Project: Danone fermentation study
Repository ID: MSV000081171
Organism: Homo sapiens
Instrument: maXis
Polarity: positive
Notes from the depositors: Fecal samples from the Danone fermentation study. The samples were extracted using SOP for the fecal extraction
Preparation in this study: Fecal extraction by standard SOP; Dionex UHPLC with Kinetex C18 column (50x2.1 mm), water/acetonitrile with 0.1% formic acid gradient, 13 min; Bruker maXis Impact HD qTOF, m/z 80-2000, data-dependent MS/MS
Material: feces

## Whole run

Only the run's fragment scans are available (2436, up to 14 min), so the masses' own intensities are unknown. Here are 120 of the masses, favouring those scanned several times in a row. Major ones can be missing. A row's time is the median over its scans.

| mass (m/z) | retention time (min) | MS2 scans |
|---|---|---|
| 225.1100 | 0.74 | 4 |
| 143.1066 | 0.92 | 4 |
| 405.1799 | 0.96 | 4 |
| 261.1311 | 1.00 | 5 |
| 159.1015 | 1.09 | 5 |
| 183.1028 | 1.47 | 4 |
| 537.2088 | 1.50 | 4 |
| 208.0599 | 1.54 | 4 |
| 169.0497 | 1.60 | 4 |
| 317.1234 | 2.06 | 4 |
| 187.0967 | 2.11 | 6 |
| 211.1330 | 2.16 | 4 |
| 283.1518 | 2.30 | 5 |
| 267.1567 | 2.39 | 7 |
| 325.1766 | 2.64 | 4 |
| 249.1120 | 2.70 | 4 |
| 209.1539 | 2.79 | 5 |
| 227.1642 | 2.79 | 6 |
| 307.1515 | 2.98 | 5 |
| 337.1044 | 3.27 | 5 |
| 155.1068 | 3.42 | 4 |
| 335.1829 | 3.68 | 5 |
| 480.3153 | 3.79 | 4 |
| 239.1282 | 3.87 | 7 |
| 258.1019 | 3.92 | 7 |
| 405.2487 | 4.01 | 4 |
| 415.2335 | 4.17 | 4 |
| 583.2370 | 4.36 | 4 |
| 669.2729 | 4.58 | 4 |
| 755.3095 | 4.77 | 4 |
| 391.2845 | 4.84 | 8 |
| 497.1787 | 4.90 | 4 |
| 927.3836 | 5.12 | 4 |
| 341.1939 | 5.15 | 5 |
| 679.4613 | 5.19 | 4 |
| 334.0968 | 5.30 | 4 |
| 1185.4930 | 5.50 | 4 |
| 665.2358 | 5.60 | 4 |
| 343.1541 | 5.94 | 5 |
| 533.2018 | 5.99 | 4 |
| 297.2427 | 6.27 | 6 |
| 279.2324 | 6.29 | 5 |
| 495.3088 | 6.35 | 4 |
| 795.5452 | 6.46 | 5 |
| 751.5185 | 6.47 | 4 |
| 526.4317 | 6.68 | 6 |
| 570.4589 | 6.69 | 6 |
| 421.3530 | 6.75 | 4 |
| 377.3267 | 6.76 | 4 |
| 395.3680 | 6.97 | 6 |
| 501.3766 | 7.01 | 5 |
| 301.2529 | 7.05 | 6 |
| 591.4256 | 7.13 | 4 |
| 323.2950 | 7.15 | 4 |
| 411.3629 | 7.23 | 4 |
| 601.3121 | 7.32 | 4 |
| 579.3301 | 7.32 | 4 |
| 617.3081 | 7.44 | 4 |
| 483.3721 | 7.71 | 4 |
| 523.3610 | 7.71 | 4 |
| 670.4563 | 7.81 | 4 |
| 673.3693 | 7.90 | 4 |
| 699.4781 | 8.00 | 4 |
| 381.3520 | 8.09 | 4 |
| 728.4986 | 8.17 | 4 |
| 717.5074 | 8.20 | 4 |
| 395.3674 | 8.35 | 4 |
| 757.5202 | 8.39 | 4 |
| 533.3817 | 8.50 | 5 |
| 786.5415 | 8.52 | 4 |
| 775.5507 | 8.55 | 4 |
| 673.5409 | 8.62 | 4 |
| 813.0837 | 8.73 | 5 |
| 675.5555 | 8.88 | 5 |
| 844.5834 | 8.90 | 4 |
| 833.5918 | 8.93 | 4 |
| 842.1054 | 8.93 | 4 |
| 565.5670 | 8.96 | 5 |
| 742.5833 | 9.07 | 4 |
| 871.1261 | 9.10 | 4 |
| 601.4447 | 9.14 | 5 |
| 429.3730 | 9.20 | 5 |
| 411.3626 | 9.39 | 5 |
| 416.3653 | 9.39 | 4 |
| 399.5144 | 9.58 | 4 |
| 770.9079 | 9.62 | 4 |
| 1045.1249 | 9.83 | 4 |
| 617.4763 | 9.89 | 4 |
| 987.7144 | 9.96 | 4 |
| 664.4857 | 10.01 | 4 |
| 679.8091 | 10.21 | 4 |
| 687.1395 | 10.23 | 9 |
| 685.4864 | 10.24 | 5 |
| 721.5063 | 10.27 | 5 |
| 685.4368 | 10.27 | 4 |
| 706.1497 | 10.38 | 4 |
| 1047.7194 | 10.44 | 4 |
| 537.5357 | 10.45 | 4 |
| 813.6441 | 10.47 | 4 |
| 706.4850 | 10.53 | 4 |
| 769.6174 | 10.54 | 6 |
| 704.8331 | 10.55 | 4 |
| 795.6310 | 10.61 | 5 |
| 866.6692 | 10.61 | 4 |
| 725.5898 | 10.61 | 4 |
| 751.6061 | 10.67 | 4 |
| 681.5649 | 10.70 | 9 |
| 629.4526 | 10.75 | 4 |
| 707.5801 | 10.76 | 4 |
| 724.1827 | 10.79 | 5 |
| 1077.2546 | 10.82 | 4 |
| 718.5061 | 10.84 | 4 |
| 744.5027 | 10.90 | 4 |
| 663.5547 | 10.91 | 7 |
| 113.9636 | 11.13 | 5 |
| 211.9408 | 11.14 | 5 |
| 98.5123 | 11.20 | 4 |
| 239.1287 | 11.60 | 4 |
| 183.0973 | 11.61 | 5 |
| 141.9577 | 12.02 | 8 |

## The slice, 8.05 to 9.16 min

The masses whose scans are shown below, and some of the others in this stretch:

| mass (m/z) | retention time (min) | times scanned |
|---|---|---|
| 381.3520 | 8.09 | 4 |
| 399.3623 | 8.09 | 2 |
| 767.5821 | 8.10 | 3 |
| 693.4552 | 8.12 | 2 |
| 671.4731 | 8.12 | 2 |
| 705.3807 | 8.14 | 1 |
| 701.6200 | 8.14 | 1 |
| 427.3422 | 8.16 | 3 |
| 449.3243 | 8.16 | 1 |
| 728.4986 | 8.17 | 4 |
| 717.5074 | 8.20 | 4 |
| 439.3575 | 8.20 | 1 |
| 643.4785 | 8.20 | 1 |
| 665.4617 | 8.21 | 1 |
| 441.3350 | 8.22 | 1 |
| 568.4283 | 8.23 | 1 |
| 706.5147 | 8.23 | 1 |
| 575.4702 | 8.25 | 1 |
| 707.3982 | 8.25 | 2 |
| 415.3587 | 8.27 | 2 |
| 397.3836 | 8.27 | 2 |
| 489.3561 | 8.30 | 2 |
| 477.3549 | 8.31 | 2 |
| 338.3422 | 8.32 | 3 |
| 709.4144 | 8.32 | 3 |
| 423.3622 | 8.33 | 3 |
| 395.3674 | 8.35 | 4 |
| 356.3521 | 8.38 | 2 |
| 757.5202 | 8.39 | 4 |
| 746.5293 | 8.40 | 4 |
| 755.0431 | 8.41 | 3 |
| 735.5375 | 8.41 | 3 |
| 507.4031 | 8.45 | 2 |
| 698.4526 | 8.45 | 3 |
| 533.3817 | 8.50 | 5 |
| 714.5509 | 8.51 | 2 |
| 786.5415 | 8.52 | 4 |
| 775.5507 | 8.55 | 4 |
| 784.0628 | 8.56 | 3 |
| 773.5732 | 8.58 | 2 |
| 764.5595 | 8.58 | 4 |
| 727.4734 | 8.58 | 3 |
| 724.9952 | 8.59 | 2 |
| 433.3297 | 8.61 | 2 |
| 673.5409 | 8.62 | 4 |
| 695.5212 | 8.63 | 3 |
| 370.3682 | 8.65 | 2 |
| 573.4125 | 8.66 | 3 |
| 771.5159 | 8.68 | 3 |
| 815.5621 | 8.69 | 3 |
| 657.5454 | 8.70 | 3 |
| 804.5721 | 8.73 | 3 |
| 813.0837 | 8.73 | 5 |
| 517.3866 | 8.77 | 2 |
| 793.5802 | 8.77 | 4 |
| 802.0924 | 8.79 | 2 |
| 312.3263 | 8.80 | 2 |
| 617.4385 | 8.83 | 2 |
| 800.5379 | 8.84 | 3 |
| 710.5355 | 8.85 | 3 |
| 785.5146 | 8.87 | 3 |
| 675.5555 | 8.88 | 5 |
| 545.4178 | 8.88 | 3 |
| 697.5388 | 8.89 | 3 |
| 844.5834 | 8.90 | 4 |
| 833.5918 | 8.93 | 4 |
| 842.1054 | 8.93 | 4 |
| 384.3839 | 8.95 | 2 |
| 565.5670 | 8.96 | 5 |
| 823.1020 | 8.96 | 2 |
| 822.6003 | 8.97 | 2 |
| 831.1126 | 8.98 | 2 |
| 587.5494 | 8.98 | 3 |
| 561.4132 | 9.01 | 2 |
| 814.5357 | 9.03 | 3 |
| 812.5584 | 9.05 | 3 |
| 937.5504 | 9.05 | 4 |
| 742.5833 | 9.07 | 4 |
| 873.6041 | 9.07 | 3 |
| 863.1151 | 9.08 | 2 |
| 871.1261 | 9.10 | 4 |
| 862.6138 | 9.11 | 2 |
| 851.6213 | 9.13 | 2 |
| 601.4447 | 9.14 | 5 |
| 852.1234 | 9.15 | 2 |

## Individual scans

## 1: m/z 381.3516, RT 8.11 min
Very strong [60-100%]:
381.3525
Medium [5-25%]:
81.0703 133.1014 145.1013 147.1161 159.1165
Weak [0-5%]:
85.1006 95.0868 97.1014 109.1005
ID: C28H45+; most likely C28H48O2 as [M+H-2H2O]+. No structure assigned. (p = 0.80). Class: Steroids and steroid derivatives.
Chance of each structure for C28H48O2 [M+H-2H2O]+: CC(C)C(C)CCC(C)C1CCC2C3C(O)C=C4CC(O)CCC4(C)C3CCC12C, p=10%; other, p=90%
Annotated peaks: 381.3525: C28H45+ precursor; 159.1165: C12H15+; 147.1161: C11H15+; 145.1013: C11H13+; 133.1014: C10H13+; 109.1005: C8H13+; 97.1014: C7H13+; 85.1006: C6H13+; 81.0703: C6H9+

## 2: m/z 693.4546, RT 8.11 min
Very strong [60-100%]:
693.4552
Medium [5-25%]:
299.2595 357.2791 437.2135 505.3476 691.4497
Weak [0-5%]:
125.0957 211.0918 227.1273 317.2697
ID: Ion formula C37H66NaO10+; adduct and structure open. A better scan would help confirm this.

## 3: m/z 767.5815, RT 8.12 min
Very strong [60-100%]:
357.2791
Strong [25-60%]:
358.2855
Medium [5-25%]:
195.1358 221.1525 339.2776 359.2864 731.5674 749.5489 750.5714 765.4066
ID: C48H79O7+; most likely C48H78O7 as [M+H]+. No structure assigned. (p = 0.75).
Annotated peaks: 357.2791: C24H37O2+

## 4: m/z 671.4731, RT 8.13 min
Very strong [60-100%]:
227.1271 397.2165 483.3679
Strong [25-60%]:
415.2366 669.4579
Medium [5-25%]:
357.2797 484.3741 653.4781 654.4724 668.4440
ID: Ion formula C37H67O10+; adduct and structure open. A better scan would help confirm this.

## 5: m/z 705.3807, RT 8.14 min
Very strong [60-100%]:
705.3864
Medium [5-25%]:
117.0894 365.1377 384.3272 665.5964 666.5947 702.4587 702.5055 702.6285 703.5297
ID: Ion formula probably C36H58NaO12+. A better scan would help confirm this.

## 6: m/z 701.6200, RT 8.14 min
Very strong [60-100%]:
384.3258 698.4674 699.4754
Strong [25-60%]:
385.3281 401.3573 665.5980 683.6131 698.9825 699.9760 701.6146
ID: Ion formula probably C44H81N2O4+.

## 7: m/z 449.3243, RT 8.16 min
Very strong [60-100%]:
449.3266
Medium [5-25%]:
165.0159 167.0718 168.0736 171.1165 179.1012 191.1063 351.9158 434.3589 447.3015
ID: Ion formula probably C25H46NaO5+. Another ion of the same compound would help confirm this.

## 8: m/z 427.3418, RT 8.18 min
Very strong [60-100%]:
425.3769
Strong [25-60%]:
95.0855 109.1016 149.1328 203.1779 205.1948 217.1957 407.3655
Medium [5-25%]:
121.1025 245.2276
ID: Ion formula probably C25H47O5+. A better scan would help confirm this.

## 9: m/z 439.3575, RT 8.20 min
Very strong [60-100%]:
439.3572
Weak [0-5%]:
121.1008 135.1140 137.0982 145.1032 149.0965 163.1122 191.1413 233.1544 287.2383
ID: Ion formula C30H47O2+; adduct and structure open.

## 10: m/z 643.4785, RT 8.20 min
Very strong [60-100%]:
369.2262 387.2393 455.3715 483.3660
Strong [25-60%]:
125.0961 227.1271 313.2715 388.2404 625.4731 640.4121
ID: Ion formula probably C36H67O9+. A better scan would help confirm this.

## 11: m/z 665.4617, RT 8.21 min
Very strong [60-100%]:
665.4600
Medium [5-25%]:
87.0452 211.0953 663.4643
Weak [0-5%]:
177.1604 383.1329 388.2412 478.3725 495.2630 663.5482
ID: Ion formula probably C36H66NaO9+. Another ion of the same compound would help confirm this.

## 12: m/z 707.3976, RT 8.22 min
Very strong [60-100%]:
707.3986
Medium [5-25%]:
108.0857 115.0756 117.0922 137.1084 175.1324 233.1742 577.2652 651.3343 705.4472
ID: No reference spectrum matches. No confident formula. Losses from the precursor: C4H8 to 651.3343. Small ions: 115.0756 C6H11O2+.

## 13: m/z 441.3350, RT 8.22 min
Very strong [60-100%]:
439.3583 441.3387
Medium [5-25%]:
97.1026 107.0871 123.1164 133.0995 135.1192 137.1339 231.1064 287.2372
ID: Ion formula probably C29H45O3+. A better scan would help confirm this.

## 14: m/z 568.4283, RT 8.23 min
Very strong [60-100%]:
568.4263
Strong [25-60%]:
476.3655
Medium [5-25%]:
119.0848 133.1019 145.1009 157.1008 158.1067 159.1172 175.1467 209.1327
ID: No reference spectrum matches. No confident formula. Small ions: 159.1172 C12H15+, 145.1009 C11H13+.

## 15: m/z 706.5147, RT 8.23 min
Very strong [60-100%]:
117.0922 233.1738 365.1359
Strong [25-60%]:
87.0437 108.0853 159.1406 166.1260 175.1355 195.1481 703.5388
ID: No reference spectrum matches. No confident formula. Small ions: 87.0437 C4H7O2+.

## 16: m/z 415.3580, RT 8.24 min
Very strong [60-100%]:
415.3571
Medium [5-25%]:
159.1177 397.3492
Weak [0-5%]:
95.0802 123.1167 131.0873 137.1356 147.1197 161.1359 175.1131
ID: Ion formula probably C28H47O2+. A better scan would help confirm this.

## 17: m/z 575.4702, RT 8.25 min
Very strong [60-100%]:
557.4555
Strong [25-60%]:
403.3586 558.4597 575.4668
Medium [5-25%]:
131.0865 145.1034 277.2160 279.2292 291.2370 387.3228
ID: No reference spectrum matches. No confident formula.

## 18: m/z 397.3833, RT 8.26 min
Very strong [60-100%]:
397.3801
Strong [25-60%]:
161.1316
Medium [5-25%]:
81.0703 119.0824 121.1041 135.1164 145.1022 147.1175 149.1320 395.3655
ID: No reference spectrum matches. No confident formula. Small ions: 81.0703 C6H9+.

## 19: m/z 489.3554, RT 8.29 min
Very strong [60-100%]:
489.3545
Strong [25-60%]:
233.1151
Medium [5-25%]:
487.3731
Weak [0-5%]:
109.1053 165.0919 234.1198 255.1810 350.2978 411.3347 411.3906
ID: Ion formula probably C28H50NaO5+. (p = 0.59).
Annotated peaks: 489.3545: C28H50NaO5+ precursor; 233.1151: C12H18NaO3+; 165.0919: C10H13O2+

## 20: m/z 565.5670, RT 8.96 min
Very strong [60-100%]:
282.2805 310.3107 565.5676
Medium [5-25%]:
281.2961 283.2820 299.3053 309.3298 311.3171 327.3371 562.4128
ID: Likely N-[2-(hexadecanoylamino)ethyl]octadecanamide, CCCCCCCCCCCCCCCCCC(=O)NCCNC(=O)CCCCCCCCCCCCCCC or a close isomer (C36H72N2O2, [M+H]+). (p = 0.72).
Annotated peaks: 565.5676: C36H73N2O2+ precursor; 327.3371: C20H43N2O+; 310.3107: C20H40NO+; 299.3053: C18H39N2O+; 281.2961: C18H37N2+

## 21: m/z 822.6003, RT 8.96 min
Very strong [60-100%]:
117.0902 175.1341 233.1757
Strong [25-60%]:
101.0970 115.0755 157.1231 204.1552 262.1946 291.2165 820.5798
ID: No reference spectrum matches. No confident formula. Small ions: 115.0755 C6H11O2+.

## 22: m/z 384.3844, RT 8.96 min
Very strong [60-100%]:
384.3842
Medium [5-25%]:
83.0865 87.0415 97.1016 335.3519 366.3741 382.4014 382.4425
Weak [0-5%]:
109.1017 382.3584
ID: Ion formula probably C24H50NO2+.

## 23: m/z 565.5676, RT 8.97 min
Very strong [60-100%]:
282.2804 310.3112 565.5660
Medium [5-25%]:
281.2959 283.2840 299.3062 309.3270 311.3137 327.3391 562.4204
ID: Likely N-[2-(hexadecanoylamino)ethyl]octadecanamide, CCCCCCCCCCCCCCCCCC(=O)NCCNC(=O)CCCCCCCCCCCCCCC or a close isomer (C36H72N2O2, [M+H]+). (p = 0.72).
Annotated peaks: 565.5660: C36H73N2O2+ precursor; 310.3112: C20H40NO+; 309.3270: C20H41N2+; 299.3062: C18H39N2O+; 282.2804: C18H36NO+; 281.2959: C18H37N2+

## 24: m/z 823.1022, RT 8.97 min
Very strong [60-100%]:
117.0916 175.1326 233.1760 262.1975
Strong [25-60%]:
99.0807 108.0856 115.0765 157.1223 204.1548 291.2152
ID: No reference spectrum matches. No confident formula. Small ions: 157.1223 C9H17O2+, 117.0916 C6H13O2+, 99.0807 C6H11O+.

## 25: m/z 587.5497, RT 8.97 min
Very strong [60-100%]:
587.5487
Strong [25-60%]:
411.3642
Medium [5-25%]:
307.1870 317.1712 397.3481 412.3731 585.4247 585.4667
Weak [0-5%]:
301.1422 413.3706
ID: Elutes with scan 20, and the two masses fit one molecule, C36H72N2O2, as [M+H]+ there and [M+Na]+ here. So this ion is probably C36H72N2NaO2+.

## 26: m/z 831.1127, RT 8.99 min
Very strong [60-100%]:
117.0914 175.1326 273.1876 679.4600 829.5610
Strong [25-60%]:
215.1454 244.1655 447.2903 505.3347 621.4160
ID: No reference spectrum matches. No confident formula. Small ions: 117.0914 C6H13O2+.

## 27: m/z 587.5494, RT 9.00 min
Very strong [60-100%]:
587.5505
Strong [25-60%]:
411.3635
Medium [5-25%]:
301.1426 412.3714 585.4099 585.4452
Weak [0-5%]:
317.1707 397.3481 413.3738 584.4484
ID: Elutes with scan 20, and the two masses fit one molecule, C36H72N2O2, as [M+H]+ there and [M+Na]+ here. So this ion is probably C36H72N2NaO2+.

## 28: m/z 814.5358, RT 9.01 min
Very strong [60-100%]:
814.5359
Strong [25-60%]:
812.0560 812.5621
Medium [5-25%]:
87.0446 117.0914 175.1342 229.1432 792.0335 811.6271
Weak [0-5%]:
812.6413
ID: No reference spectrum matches. No confident formula. Small ions: 117.0914 C6H13O2+, 87.0446 C4H7O2+.

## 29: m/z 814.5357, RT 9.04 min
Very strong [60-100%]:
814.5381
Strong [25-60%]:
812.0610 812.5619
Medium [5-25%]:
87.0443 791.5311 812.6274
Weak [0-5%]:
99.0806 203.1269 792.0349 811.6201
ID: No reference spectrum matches. No confident formula. Small ions: 99.0806 C6H11O+, 87.0443 C4H7O2+.

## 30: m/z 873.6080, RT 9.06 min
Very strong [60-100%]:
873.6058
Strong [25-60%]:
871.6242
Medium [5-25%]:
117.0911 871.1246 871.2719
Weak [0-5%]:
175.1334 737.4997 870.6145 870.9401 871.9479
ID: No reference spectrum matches. No confident formula. Small ions: 117.0911 C6H13O2+.

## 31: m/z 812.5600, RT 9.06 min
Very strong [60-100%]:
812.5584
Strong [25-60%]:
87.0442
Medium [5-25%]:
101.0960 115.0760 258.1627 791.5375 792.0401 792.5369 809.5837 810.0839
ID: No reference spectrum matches. No confident formula. Small ions: 115.0760 C6H11O2+, 101.0960 C6H13O+, 87.0442 C4H7O2+.

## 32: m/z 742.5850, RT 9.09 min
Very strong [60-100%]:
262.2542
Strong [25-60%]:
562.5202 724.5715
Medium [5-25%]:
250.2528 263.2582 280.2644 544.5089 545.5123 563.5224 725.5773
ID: Ion formula C42H80NO9+; adduct and structure open.

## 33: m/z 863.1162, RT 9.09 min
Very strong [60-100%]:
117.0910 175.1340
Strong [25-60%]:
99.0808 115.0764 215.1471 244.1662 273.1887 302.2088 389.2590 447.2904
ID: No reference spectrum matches. No confident formula. Small ions: 117.0910 C6H13O2+, 99.0808 C6H11O+.

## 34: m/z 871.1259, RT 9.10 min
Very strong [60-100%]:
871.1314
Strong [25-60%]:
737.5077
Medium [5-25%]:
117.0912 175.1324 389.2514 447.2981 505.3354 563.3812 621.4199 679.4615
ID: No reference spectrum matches. No confident formula. Small ions: 117.0912 C6H13O2+.

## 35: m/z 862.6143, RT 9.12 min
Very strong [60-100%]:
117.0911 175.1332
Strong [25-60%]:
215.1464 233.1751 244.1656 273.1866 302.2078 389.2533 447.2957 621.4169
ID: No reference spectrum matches. No confident formula. Small ions: 117.0911 C6H13O2+.

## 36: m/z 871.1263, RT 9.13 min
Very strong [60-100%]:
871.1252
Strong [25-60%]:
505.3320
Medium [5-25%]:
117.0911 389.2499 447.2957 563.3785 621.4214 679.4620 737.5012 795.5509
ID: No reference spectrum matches. No confident formula. Small ions: 117.0911 C6H13O2+.

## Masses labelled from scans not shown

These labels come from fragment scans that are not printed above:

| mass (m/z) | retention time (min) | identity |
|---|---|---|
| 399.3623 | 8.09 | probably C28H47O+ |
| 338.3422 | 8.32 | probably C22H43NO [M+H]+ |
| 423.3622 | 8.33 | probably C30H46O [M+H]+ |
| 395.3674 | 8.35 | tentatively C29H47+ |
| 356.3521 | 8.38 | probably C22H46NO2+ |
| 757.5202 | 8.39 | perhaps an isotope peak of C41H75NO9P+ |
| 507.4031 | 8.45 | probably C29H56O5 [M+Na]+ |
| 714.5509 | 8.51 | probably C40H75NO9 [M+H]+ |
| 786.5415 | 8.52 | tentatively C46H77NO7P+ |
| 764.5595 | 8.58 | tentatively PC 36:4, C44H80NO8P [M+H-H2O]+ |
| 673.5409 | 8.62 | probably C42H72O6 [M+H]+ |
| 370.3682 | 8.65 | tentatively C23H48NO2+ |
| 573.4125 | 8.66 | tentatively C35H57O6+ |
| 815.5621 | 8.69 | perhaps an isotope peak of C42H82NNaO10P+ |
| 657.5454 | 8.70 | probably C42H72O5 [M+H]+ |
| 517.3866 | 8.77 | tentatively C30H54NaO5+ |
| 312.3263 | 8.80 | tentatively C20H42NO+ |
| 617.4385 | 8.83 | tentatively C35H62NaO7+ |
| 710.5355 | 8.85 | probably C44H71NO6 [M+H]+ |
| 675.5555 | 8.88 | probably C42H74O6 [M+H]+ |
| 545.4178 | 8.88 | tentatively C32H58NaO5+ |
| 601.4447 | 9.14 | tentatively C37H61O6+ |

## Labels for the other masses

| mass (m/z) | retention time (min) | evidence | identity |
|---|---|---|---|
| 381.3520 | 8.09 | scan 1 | probably C28H48O2 [M+H-2H2O]+ |
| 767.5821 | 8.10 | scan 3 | probably C48H78O7 [M+H]+ |
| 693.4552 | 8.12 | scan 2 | probably C37H66NaO10+ |
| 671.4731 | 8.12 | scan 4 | probably C37H67O10+ |
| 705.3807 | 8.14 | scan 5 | tentatively C36H58NaO12+ |
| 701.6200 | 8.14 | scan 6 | tentatively C44H81N2O4+ |
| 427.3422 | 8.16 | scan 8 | tentatively C25H47O5+ |
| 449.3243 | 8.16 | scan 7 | tentatively C25H46NaO5+ |
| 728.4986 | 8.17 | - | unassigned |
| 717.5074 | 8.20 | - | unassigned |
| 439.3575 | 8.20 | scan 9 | probably C30H47O2+ |
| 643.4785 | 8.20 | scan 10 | tentatively C36H67O9+ |
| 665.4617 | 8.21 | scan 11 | tentatively C36H66NaO9+ |
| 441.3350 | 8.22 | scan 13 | tentatively C29H45O3+ |
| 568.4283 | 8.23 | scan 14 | unassigned |
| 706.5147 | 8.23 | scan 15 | unassigned |
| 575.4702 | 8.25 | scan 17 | unassigned |
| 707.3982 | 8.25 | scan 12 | unassigned |
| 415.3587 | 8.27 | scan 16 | tentatively C28H47O2+ |
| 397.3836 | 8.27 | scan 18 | unassigned |
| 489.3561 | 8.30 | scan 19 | tentatively C28H50NaO5+ |
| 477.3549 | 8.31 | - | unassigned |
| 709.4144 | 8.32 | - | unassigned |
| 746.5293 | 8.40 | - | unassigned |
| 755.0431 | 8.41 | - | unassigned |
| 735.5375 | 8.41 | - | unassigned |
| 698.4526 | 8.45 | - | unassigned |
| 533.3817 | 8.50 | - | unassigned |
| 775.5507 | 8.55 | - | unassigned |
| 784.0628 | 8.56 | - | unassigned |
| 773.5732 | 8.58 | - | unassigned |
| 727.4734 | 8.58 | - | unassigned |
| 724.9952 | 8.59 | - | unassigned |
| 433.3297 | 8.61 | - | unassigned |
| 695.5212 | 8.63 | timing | probably [M+Na]+ of the molecule that gives 673.5409 (C42H72O6) |
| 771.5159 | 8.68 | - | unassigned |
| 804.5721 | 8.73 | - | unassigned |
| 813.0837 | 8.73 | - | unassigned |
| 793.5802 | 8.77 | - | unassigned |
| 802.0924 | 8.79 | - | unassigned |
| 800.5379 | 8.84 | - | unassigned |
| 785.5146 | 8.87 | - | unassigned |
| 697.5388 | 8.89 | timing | probably [M+Na]+ of the molecule that gives 675.5555 (C42H74O6) |
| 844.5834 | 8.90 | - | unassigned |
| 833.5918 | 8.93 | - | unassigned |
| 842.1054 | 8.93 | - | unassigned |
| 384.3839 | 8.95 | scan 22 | tentatively C24H50NO2+ |
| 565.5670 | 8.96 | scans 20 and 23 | likely N-[2-(hexadecanoylamino)ethyl]octadecanamide or an isomer, C36H72N2O2 [M+H]+, usually a lab contaminant |
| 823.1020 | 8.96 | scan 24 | unassigned |
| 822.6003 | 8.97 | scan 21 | unassigned |
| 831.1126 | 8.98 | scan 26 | unassigned |
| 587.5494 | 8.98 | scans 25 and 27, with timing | probably [M+Na]+ of the molecule that gives 565.5670 (likely N-[2-(hexadecanoylamino)ethyl]octadecanamide or an isomer), usually a lab contaminant |
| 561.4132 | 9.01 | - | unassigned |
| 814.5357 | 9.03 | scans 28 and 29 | unassigned |
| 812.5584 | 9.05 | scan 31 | unassigned |
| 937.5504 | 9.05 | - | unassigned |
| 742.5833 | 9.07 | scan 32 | probably C42H80NO9+ |
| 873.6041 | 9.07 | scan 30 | unassigned |
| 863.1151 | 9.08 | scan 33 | unassigned |
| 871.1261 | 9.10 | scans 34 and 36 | unassigned |
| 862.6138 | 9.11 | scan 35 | unassigned |
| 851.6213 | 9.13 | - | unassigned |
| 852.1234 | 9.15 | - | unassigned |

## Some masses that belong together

- At 8.62 min, 2 masses probably come from one molecule, C42H72O6: 673.5409 [M+H]+ and 695.5212 [M+Na]+.
- At 8.88 min, 2 masses probably come from one molecule, C42H74O6: 675.5555 [M+H]+ and 697.5388 [M+Na]+.
- At 8.96 min, 2 masses probably come from one molecule, likely N-[2-(hexadecanoylamino)ethyl]octadecanamide or an isomer (C36H72N2O2), usually a lab contaminant: 565.5670 [M+H]+ and 587.5494 [M+Na]+.